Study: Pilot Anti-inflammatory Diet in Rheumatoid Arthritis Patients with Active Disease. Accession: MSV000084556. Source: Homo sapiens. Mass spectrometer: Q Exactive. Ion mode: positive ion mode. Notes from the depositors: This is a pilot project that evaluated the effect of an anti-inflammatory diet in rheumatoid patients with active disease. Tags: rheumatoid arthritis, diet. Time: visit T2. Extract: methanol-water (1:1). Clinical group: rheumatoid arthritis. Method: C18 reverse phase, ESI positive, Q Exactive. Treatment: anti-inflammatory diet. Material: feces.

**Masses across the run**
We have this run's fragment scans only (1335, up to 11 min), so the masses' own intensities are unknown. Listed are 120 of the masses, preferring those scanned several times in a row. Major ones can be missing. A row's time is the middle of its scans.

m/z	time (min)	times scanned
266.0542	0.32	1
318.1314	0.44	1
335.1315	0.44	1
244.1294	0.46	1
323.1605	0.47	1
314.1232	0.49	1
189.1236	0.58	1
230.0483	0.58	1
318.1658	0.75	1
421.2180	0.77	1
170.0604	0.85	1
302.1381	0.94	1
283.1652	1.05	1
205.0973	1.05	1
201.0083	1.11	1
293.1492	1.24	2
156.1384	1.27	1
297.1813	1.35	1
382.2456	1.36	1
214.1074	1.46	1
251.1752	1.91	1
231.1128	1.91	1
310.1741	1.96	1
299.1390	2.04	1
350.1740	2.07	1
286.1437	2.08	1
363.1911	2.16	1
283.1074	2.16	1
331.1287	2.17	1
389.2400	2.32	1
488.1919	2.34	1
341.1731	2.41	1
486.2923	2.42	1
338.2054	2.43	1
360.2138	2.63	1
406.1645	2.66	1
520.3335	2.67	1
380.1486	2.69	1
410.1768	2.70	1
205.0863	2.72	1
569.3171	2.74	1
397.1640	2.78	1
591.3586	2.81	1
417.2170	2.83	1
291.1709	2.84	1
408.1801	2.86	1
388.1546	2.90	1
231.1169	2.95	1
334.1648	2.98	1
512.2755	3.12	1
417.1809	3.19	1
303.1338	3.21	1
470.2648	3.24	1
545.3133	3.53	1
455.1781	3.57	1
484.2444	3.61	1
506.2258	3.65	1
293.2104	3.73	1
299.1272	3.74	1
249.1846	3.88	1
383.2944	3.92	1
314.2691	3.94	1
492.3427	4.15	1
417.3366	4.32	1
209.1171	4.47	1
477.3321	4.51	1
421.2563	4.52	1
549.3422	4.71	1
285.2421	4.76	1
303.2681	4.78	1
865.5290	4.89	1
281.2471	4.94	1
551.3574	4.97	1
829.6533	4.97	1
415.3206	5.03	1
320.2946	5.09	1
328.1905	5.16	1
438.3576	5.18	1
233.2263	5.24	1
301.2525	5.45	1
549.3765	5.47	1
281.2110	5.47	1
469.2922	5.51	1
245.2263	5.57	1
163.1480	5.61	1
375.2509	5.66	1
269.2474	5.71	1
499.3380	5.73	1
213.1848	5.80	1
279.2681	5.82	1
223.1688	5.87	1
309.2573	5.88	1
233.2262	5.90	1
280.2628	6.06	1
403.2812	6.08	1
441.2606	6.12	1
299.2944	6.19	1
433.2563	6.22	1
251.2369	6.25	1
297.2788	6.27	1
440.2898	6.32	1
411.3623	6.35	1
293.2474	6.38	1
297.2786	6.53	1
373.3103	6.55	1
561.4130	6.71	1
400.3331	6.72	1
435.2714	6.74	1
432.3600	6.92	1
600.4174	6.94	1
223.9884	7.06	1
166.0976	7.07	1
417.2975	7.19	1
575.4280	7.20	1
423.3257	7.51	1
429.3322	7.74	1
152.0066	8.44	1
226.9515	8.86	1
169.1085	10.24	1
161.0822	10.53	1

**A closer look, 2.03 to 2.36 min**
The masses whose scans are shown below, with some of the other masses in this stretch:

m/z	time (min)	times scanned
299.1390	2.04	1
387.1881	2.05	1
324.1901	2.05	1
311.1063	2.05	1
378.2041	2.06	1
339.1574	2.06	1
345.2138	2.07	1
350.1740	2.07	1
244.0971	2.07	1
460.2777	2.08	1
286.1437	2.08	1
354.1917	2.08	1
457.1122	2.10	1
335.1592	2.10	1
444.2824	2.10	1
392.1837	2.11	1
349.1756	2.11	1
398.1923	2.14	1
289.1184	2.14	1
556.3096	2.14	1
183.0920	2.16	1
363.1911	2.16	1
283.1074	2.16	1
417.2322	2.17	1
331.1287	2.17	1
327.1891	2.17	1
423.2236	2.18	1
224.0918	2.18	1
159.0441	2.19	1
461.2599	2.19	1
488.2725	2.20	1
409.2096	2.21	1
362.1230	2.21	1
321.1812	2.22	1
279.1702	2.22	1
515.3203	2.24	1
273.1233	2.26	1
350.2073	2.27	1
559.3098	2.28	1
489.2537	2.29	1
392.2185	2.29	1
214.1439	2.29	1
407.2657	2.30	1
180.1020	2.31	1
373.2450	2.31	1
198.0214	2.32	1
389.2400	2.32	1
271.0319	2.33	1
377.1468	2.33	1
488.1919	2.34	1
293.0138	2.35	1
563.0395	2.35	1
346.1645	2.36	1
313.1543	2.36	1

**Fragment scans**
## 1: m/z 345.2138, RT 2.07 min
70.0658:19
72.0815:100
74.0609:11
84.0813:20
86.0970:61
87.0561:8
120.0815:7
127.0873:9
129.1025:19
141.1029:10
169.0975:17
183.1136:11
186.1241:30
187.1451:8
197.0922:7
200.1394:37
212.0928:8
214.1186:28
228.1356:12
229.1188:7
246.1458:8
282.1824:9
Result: Likely formula C15H28N4O5 ([M+H]+, ion C15H29N4O5+).
Assigned peaks: 282.1824: C14H24N3O3+ loss of CH5NO2; 246.1458: C10H20N3O4+ loss of C5H9NO; 229.1188: C10H17N2O4+; 228.1356: C10H18N3O3+; 214.1186: C9H16N3O3+; 212.0928: C10H14NO4+; 200.1394: C9H18N3O2+; 197.0922: C9H13N2O3+; 187.1451: C9H19N2O2+; 186.1241: C8H16N3O2+; 183.1136: C9H15N2O2+; 169.0975: C8H13N2O2+; 141.1029: C7H13N2O+; 129.1025: C6H13N2O+; 127.0873: C6H11N2O+; 120.0815: C8H10N+; 87.0561: C3H7N2O+; 86.0970: C5H12N+; 84.0813: C5H10N+; 74.0609: C3H8NO+; 72.0815: C4H10N+; 70.0658: C4H8N+
Chance of each structure for C15H28N4O5 [M+H]+: 17% Val-Asn-Ile, CCC(C)C(NC(=O)C(CC(N)=O)NC(=O)C(N)C(C)C)C(=O)O; 14% Val-Asn-Leu, CC(C)CC(NC(=O)C(CC(N)=O)NC(=O)C(N)C(C)C)C(=O)O; 69% other

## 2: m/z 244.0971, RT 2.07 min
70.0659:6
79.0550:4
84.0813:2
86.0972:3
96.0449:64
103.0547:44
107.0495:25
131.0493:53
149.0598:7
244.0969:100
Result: The ion is C14H14NO3+. Class: Phenylpropanoic acids.
Assigned peaks: 244.0969: C14H14NO3+ precursor; 149.0598: C9H9O2+ loss of C5H5NO; 131.0493: C9H7O+; 107.0495: C7H7O+; 103.0547: C8H7+; 96.0449: C5H6NO+; 79.0550: C6H7+; 70.0659: C4H8N+

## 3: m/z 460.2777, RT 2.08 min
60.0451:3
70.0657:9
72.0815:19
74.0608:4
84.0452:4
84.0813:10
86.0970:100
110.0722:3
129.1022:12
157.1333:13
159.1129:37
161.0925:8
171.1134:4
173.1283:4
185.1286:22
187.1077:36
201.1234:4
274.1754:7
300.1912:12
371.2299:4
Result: Likely formula C20H37N5O7 ([M+H]+, ion C20H38N5O7+).
Assigned peaks: 371.2299: C17H31N4O5+ loss of C3H7NO2; 201.1234: C9H17N2O3+; 187.1077: C8H15N2O3+; 185.1286: C9H17N2O2+; 173.1283: C8H17N2O2+; 161.0925: C6H13N2O3+; 159.1129: C7H15N2O2+; 157.1333: C8H17N2O+; 129.1022: C6H13N2O+; 86.0970: C5H12N+; 84.0813: C5H10N+; 74.0608: C3H8NO+; 72.0815: C4H10N+; 70.0657: C4H8N+
Chance of each structure for C20H37N5O7 [M+H]+: 11% CCC(C)C(NC(=O)C(NC(=O)C(N)CO)C(C)C)C(=O)NC(C)C(=O)NC(C)C(=O)O (in silico); 89% other

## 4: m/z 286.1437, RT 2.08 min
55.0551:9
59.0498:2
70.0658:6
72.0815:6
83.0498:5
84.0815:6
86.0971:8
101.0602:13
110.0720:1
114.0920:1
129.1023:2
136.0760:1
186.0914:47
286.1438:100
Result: The ion is C17H20NO3+.
Assigned peaks: 286.1438: C17H20NO3+ precursor; 186.0914: C12H12NO+; 101.0602: C5H9O2+; 86.0971: C5H12N+; 84.0815: C5H10N+; 83.0498: C5H7O+; 72.0815: C4H10N+; 70.0658: C4H8N+; 55.0551: C4H7+

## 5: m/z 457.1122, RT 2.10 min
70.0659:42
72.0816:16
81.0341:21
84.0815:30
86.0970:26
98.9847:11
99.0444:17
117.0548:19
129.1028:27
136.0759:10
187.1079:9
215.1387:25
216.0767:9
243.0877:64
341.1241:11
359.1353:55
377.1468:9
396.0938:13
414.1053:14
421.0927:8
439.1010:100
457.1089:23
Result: Level 3: C17H21N4O9P | [M+H]+ | flavin mononucleotide or isomer | n1c2c(=O)[nH]c(=O)nc-2n(CC(O)C(O)C(O)COP(=O)(O)O)c2cc(C)c(C)cc12. Compound class: Flavin nucleotides.
Assigned peaks: 457.1089: C17H22N4O9P+ precursor; 439.1010: C17H20N4O8P+ loss of H2O; 421.0927: C17H18N4O7P+ loss of 2 H2O; 414.1053: C16H21N3O8P+ loss of HNCO; 377.1468: C17H21N4O6+ loss of HPO3; 359.1353: C17H19N4O5+ loss of H3PO4; 216.0767: C11H10N3O2+; 117.0548: C5H9O3+; 99.0444: C5H7O2+; 98.9847: H4O4P+; 84.0815: C5H10N+; 81.0341: C5H5O+; 72.0816: C4H10N+; 70.0659: C4H8N+

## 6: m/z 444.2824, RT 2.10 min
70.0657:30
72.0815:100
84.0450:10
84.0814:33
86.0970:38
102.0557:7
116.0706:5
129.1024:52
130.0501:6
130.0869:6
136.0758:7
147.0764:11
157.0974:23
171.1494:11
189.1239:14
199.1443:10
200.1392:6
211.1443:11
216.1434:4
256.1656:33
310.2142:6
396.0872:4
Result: Likely formula C20H37N5O6 ([M+H]+, ion C20H38N5O6+).
Assigned peaks: 310.2142: C16H28N3O3+; 256.1656: C12H22N3O3+; 211.1443: C11H19N2O2+; 200.1392: C9H18N3O2+; 199.1443: C10H19N2O2+; 189.1239: C8H17N2O3+; 171.1494: C9H19N2O+; 157.0974: C7H13N2O2+; 147.0764: C5H11N2O3+; 136.0758: C8H10NO+; 130.0869: C6H12NO2+; 130.0501: C5H8NO3+; 129.1024: C6H13N2O+; 116.0706: C5H10NO2+; 102.0557: C4H8NO2+; 86.0970: C5H12N+; 84.0814: C5H10N+; 84.0450: C4H6NO+; 72.0815: C4H10N+; 70.0657: C4H8N+
Chance of each structure for C20H37N5O6 [M+H]+: 12% CC(NC(=O)C(NC(=O)C(NC(=O)C(NC(=O)CN)C(C)C)C(C)C)C(C)C)C(=O)O (in silico); 3% CC(NC(=O)C(NC(=O)C(NC(=O)CN)C(C)C)C(C)C)C(=O)NC(C(=O)O)C(C)C (in silico); 85% other

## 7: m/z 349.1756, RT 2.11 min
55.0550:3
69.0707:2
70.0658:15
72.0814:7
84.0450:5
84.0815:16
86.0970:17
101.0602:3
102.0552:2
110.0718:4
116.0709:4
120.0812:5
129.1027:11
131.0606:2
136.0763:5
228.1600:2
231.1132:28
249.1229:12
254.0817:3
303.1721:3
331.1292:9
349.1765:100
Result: The ion is C18H25N2O5+.
Assigned peaks: 349.1765: C18H25N2O5+ precursor; 303.1721: C17H23N2O3+ loss of CH2O2; 254.0817: C15H12NO3+; 249.1229: C13H17N2O3+; 231.1132: C13H15N2O2+; 228.1600: C12H22NO3+; 136.0763: C8H10NO+; 131.0606: C8H7N2+; 129.1027: C6H13N2O+; 120.0812: C8H10N+; 116.0709: C5H10NO2+; 102.0552: C4H8NO2+; 101.0602: C5H9O2+; 86.0970: C5H12N+; 84.0815: C5H10N+; 84.0450: C4H6NO+; 72.0814: C4H10N+; 70.0658: C4H8N+; 69.0707: C5H9+; 55.0550: C4H7+

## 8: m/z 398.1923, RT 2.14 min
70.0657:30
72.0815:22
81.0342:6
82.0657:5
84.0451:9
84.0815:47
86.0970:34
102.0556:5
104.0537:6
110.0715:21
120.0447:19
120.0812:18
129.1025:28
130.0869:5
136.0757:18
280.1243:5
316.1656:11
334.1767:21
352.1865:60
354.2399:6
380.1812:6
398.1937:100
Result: Best ion formula, uncertain: C18H28N3O7+.
Assigned peaks: 398.1937: C18H28N3O7+ precursor; 380.1812: C18H26N3O6+ loss of H2O; 352.1865: C17H26N3O5+ loss of CH2O2; 334.1767: C17H24N3O4+ loss of CH2O2 + H2O; 316.1656: C17H22N3O3+; 136.0757: C8H10NO+; 130.0869: C6H12NO2+; 129.1025: C6H13N2O+; 120.0812: C8H10N+; 120.0447: C7H6NO+; 110.0715: C5H8N3+; 102.0556: C4H8NO2+; 86.0970: C5H12N+; 84.0815: C5H10N+; 84.0451: C4H6NO+; 82.0657: C5H8N+; 81.0342: C5H5O+; 72.0815: C4H10N+; 70.0657: C4H8N+

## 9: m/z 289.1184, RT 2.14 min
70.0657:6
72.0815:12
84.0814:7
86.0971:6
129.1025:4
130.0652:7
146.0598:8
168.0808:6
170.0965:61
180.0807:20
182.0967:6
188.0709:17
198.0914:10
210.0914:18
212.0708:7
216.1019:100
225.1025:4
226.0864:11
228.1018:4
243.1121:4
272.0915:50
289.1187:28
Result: Likely formula C15H16N2O4 ([M+H]+, ion C15H17N2O4+).
Assigned peaks: 289.1187: C15H17N2O4+ precursor; 272.0915: C15H14NO4+ loss of NH3; 226.0864: C14H12NO2+ loss of CH5NO2; 216.1019: C13H14NO2+ loss of C2H3NO2; 212.0708: C13H10NO2+ loss of C2H7NO2; 210.0914: C14H12NO+ loss of CH5NO3; 198.0914: C13H12NO+ loss of C2H5NO3; 188.0709: C11H10NO2+; 182.0967: C13H12N+; 180.0807: C13H10N+; 170.0965: C12H12N+; 168.0808: C12H10N+; 146.0598: C9H8NO+; 130.0652: C9H8N+; 86.0971: C5H12N+; 84.0814: C5H10N+; 72.0815: C4H10N+; 70.0657: C4H8N+
Chance of each structure for C15H16N2O4 [M+H]+: 27% O=C(O)CCC1NC(C(=O)O)Cc2c1[nH]c1ccccc21; 73% other

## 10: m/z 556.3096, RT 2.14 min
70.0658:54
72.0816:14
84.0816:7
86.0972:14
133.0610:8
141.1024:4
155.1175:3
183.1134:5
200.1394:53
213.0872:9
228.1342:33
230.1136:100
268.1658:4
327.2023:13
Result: Likely formula C24H41N7O8 ([M+H]+, ion C24H42N7O8+).
Assigned peaks: 230.1136: C9H16N3O4+; 228.1342: C10H18N3O3+; 213.0872: C9H13N2O4+; 200.1394: C9H18N3O2+; 183.1134: C9H15N2O2+; 141.1024: C7H13N2O+; 133.0610: C4H9N2O3+; 86.0972: C5H12N+; 84.0816: C5H10N+; 72.0816: C4H10N+; 70.0658: C4H8N+
Chance of each structure for C24H41N7O8 [M+H]+: 12% CCC(C)C(NC(=O)C(N)CC(N)=O)C(=O)NC(C(=O)N1CCCC1C(=O)NC(CC(N)=O)C(=O)O)C(C)C (in silico); 3% CC(C)CC(NC(=O)C(N)CC(N)=O)C(=O)NC(C(=O)N1CCCC1C(=O)NC(CC(N)=O)C(=O)O)C(C)C (in silico); 85% other

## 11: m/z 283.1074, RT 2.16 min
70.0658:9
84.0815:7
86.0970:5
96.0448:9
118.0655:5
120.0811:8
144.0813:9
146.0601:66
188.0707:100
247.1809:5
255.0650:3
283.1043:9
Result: The ion is C16H15N2O3+.
Assigned peaks: 188.0707: C11H10NO2+ loss of C5H5NO; 146.0601: C9H8NO+; 144.0813: C10H10N+; 120.0811: C8H10N+; 118.0655: C8H8N+; 96.0448: C5H6NO+; 70.0658: C4H8N+
Chance of each structure for C16H15N2O3 [M]+: 23% O=C(O)C(Cc1c[nH]c2ccccc12)[n+]1cccc(O)c1 (in silico); 77% other

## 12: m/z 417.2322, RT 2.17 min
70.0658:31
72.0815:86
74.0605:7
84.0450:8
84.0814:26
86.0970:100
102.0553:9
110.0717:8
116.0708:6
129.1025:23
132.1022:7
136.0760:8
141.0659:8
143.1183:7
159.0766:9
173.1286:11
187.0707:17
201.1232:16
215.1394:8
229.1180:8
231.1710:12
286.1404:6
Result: Likely formula C18H32N4O7 ([M+H]+, ion C18H33N4O7+).
Assigned peaks: 286.1404: C12H20N3O5+; 231.1710: C11H23N2O3+; 229.1180: C10H17N2O4+; 215.1394: C10H19N2O3+; 201.1232: C9H17N2O3+; 173.1286: C8H17N2O2+; 159.0766: C6H11N2O3+; 143.1183: C7H15N2O+; 141.0659: C6H9N2O2+; 136.0760: C8H10NO+; 132.1022: C6H14NO2+; 129.1025: C6H13N2O+; 116.0708: C5H10NO2+; 110.0717: C5H8N3+; 102.0553: C4H8NO2+; 86.0970: C5H12N+; 84.0814: C5H10N+; 84.0450: C4H6NO+; 74.0605: C3H8NO+; 72.0815: C4H10N+; 70.0658: C4H8N+

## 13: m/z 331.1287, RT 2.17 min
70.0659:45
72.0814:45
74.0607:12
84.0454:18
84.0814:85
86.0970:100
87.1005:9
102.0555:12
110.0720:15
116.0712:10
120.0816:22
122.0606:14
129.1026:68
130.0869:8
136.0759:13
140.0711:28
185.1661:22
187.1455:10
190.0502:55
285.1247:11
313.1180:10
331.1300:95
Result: Best ion formula, uncertain: C17H19N2O5+. This ion alone may not settle the call.
Assigned peaks: 331.1300: C17H19N2O5+ precursor; 313.1180: C17H17N2O4+ loss of H2O; 285.1247: C16H17N2O3+ loss of CH2O2; 190.0502: C10H8NO3+; 140.0711: C7H10NO2+; 136.0759: C8H10NO+; 130.0869: C6H12NO2+; 129.1026: C6H13N2O+; 122.0606: C7H8NO+; 120.0816: C8H10N+; 116.0712: C5H10NO2+; 102.0555: C4H8NO2+; 86.0970: C5H12N+; 84.0814: C5H10N+; 84.0454: C4H6NO+; 74.0607: C3H8NO+; 72.0814: C4H10N+; 70.0659: C4H8N+

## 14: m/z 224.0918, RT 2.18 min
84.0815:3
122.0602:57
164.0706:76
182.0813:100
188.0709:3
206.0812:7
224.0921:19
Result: Likely formula C11H13NO4 ([M+H]+, ion C11H14NO4+). Class: Phenylpropanoic acids.
Assigned peaks: 224.0921: C11H14NO4+ precursor; 206.0812: C11H12NO3+ loss of H2O; 182.0813: C9H12NO3+ loss of C2H2O; 164.0706: C9H10NO2+ loss of C2H4O2; 122.0602: C7H8NO+
Chance of each structure for C11H13NO4 [M+H]+: 26% 3-(3-acetamido-4-hydroxyphenyl)propanoic acid, CC(=O)Nc1cc(CCC(=O)O)ccc1O; 74% other

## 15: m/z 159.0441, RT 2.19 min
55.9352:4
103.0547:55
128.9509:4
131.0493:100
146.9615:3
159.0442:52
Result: The ion is C10H7O2+.
Assigned peaks: 159.0442: C10H7O2+ precursor; 131.0493: C9H7O+ loss of CO; 103.0547: C8H7+ loss of C2O2

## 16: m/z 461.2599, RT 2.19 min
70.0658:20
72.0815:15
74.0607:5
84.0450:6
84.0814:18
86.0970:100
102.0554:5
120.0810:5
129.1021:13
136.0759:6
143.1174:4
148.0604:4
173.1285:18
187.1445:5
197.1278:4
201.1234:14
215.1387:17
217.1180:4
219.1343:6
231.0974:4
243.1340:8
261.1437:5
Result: Likely formula C20H36N4O8 ([M+H]+, ion C20H37N4O8+).
Assigned peaks: 243.1340: C11H19N2O4+; 231.0974: C9H15N2O5+; 219.1343: C9H19N2O4+; 217.1180: C9H17N2O4+; 215.1387: C10H19N2O3+; 201.1234: C9H17N2O3+; 187.1445: C9H19N2O2+; 173.1285: C8H17N2O2+; 148.0604: C5H10NO4+; 143.1174: C7H15N2O+; 136.0759: C8H10NO+; 129.1021: C6H13N2O+; 120.0810: C8H10N+; 102.0554: C4H8NO2+; 86.0970: C5H12N+; 84.0814: C5H10N+; 84.0450: C4H6NO+; 74.0607: C3H8NO+; 72.0815: C4H10N+; 70.0658: C4H8N+

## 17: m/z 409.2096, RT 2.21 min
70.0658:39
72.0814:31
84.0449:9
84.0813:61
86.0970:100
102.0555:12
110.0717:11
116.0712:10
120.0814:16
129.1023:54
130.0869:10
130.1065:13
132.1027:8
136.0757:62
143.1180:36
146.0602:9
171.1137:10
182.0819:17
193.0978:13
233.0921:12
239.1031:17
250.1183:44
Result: Likely formula C19H28N4O6 ([M+H]+, ion C19H29N4O6+).
Assigned peaks: 250.1183: C12H16N3O3+; 239.1031: C11H15N2O4+; 233.0921: C12H13N2O3+; 193.0978: C10H13N2O2+; 182.0819: C9H12NO3+; 171.1137: C8H15N2O2+; 146.0602: C9H8NO+; 143.1180: C7H15N2O+; 136.0757: C8H10NO+; 132.1027: C6H14NO2+; 130.0869: C6H12NO2+; 129.1023: C6H13N2O+; 120.0814: C8H10N+; 116.0712: C5H10NO2+; 110.0717: C5H8N3+; 102.0555: C4H8NO2+; 86.0970: C5H12N+; 84.0813: C5H10N+; 84.0449: C4H6NO+; 72.0814: C4H10N+; 70.0658: C4H8N+

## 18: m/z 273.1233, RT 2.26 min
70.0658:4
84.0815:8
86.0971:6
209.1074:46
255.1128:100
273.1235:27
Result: Likely formula C15H16N2O3 ([M+H]+, ion C15H17N2O3+). Class: Carboxylic acids and derivatives.
Assigned peaks: 273.1235: C15H17N2O3+ precursor; 255.1128: C15H15N2O2+ loss of H2O; 209.1074: C14H13N2+ loss of CH2O2 + H2O; 86.0971: C5H12N+; 84.0815: C5H10N+

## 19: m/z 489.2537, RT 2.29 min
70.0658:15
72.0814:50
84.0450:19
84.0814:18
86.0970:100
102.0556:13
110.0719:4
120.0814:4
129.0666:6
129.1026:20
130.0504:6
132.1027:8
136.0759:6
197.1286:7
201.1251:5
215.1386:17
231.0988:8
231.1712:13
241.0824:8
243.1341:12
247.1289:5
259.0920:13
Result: Likely formula C21H36N4O9 ([M+H]+, ion C21H37N4O9+). Class: Polypeptides.
Assigned peaks: 259.0920: C10H15N2O6+; 247.1289: C10H19N2O5+; 243.1341: C11H19N2O4+; 241.0824: C10H13N2O5+; 231.1712: C11H23N2O3+; 231.0988: C9H15N2O5+; 215.1386: C10H19N2O3+; 197.1286: C10H17N2O2+; 136.0759: C8H10NO+; 132.1027: C6H14NO2+; 130.0504: C5H8NO3+; 129.1026: C6H13N2O+; 129.0666: C5H9N2O2+; 120.0814: C8H10N+; 110.0719: C5H8N3+; 102.0556: C4H8NO2+; 86.0970: C5H12N+; 84.0814: C5H10N+; 84.0450: C4H6NO+; 72.0814: C4H10N+; 70.0658: C4H8N+

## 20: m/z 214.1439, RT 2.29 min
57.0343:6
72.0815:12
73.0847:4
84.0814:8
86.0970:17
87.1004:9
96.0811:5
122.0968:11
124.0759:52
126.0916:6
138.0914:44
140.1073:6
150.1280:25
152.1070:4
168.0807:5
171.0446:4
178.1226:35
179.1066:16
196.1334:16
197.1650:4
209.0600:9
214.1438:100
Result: The ion is C11H20NO3+.
Assigned peaks: 214.1438: C11H20NO3+ precursor; 196.1334: C11H18NO2+ loss of H2O; 179.1066: C11H15O2+ loss of H2O + NH3; 178.1226: C11H16NO+ loss of 2 H2O; 152.1070: C9H14NO+ loss of C2H6O2; 150.1280: C10H16N+ loss of CH2O2 + H2O; 140.1073: C8H14NO+ loss of C3H6O2; 138.0914: C8H12NO+ loss of C3H8O2; 126.0916: C7H12NO+ loss of C4H8O2; 124.0759: C7H10NO+ loss of C4H10O2; 122.0968: C8H12N+ loss of C3H8O3; 96.0811: C6H10N+; 86.0970: C5H12N+; 84.0814: C5H10N+; 72.0815: C4H10N+; 57.0343: C3H5O+

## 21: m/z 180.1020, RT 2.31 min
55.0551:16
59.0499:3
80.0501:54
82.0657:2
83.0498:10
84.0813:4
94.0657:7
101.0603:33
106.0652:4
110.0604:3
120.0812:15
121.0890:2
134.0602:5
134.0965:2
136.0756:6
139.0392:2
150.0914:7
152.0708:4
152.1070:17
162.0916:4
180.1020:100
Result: Likely formula C10H14NO2 ([M]+, ion C10H14NO2+).
Assigned peaks: 180.1020: C10H14NO2+ precursor; 162.0916: C10H12NO+ loss of H2O; 152.1070: C9H14NO+ loss of CO; 152.0708: C8H10NO2+ loss of C2H4; 150.0914: C9H12NO+ loss of CH2O; 136.0756: C8H10NO+ loss of C2H4O; 134.0965: C9H12N+ loss of CH2O2; 134.0602: C8H8NO+ loss of C2H6O; 120.0812: C8H10N+ loss of C2H4O2; 110.0604: C6H8NO+ loss of C4H6O; 106.0652: C7H8N+ loss of C3H6O2; 101.0603: C5H9O2+ loss of C5H5N; 94.0657: C6H8N+ loss of C4H6O2; 84.0813: C5H10N+ loss of C5H4O2; 83.0498: C5H7O+ loss of C5H7NO; 82.0657: C5H8N+ loss of C5H6O2; 80.0501: C5H6N+; 59.0499: C3H7O+; 55.0551: C4H7+
Chance of each structure for C10H14NO2 [M]+: 52% carboxybutylpyridinium, O=C(O)CCCC[n+]1ccccc1; 48% other

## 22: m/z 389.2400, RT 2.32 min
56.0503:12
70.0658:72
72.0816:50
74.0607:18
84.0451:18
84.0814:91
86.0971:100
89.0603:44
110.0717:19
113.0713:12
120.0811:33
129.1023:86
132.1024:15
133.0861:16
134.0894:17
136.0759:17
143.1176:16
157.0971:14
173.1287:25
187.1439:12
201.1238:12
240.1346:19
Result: Likely formula C17H32N4O6 ([M+H]+, ion C17H33N4O6+). Class: Polypeptides.
Assigned peaks: 240.1346: C11H18N3O3+; 201.1238: C9H17N2O3+; 187.1439: C9H19N2O2+; 173.1287: C8H17N2O2+; 157.0971: C7H13N2O2+; 143.1176: C7H15N2O+; 136.0759: C8H10NO+; 133.0861: C6H13O3+; 132.1024: C6H14NO2+; 129.1023: C6H13N2O+; 120.0811: C8H10N+; 113.0713: C5H9N2O+; 110.0717: C5H8N3+; 89.0603: C4H9O2+; 86.0971: C5H12N+; 84.0814: C5H10N+; 84.0451: C4H6NO+; 74.0607: C3H8NO+; 72.0816: C4H10N+; 70.0658: C4H8N+; 56.0503: C3H6N+

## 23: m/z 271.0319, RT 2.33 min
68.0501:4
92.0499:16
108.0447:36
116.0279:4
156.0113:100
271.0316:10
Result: Putatively sulfamethizole (C9H10N4O2S2, [M+H]+): Cc1nnc(NS(=O)(=O)c2ccc(N)cc2)s1. Compound class: Benzenoids / Benzene and substituted derivatives.
Assigned peaks: 271.0316: C9H11N4O2S2+ precursor; 156.0113: C6H6NO2S+ from *S(=O)(=O)c1ccc(N)cc1; 116.0279: C3H6N3S+; 108.0447: C6H6NO+; 92.0499: C6H6N+ from *c1ccc(N)cc1; 68.0501: C4H6N+

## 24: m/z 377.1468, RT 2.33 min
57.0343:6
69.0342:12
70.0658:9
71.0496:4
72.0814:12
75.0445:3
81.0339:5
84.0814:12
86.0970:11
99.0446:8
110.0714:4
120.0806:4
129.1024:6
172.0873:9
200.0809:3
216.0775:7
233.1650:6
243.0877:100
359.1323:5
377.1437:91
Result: C17H20N4O6, [M+H]+: Riboflavin or an isomer (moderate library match). c1c(C)c(C)cc2nc3c(O)nc(=O)nc-3n(CC(O)C(O)C(O)CO)c12.
Assigned peaks: 377.1437: C17H21N4O6+ precursor; 216.0775: C11H10N3O2+; 172.0873: C10H10N3+; 99.0446: C5H7O2+; 81.0339: C5H5O+; 75.0445: C3H7O2+; 71.0496: C4H7O+; 69.0342: C4H5O+; 57.0343: C3H5O+

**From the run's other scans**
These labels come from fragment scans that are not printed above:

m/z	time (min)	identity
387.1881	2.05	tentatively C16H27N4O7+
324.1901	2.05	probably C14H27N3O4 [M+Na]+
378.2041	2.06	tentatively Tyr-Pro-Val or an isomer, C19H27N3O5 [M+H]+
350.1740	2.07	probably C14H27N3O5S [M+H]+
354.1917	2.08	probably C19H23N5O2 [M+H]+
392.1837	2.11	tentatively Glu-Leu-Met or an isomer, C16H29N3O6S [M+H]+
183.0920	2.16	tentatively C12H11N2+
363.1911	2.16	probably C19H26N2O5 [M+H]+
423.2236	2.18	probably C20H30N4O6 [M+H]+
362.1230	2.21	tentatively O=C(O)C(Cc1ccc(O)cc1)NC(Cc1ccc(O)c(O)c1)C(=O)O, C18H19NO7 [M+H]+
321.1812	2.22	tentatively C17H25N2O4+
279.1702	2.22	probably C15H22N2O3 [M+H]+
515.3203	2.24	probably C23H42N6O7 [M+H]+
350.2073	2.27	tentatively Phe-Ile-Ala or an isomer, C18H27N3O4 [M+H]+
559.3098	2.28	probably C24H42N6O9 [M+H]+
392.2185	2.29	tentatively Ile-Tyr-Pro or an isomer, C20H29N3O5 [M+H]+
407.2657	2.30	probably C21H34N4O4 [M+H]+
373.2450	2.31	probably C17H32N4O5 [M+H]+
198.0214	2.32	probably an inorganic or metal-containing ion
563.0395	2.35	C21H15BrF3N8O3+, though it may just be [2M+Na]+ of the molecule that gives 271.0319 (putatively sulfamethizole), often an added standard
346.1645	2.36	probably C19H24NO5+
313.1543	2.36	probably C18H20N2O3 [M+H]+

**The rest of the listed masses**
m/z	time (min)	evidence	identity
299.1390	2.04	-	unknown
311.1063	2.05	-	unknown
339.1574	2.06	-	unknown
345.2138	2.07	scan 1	probably C15H28N4O5 [M+H]+
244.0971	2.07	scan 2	C14H14NO3+
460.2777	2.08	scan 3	probably C20H37N5O7 [M+H]+
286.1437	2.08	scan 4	C17H20NO3+
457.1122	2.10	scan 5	tentatively flavin mononucleotide or an isomer, C17H21N4O9P [M+H]+
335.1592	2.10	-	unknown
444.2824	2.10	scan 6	probably C20H37N5O6 [M+H]+
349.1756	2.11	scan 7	C18H25N2O5+
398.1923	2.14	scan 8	tentatively C18H28N3O7+
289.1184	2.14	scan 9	probably C15H16N2O4 [M+H]+
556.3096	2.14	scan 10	probably C24H41N7O8 [M+H]+
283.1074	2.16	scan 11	C16H15N2O3+
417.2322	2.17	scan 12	probably C18H32N4O7 [M+H]+
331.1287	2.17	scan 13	tentatively C17H19N2O5+
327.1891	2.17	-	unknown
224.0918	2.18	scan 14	probably C11H13NO4 [M+H]+
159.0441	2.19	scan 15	C10H7O2+
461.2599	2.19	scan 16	probably C20H36N4O8 [M+H]+
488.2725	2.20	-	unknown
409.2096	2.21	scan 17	probably C19H28N4O6 [M+H]+
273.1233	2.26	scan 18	probably C15H16N2O3 [M+H]+
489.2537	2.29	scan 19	probably C21H36N4O9 [M+H]+
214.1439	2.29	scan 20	C11H20NO3+
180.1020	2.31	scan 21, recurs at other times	probably C10H14NO2 [M]+ (perhaps background, or a peak's tail)
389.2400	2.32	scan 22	probably C17H32N4O6 [M+H]+
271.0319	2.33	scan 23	putatively sulfamethizole, C9H10N4O2S2 [M+H]+, often an added standard
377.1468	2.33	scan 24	tentatively Riboflavin or an isomer, C17H20N4O6 [M+H]+
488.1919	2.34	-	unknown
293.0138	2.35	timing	probably [M+Na]+ of the molecule that gives 271.0319 (putatively sulfamethizole), often an added standard

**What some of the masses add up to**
- At 2.33 min, 2 masses probably come from one molecule, putatively sulfamethizole (C9H10N4O2S2), often an added standard: 271.0319 [M+H]+ and 293.0138 [M+Na]+.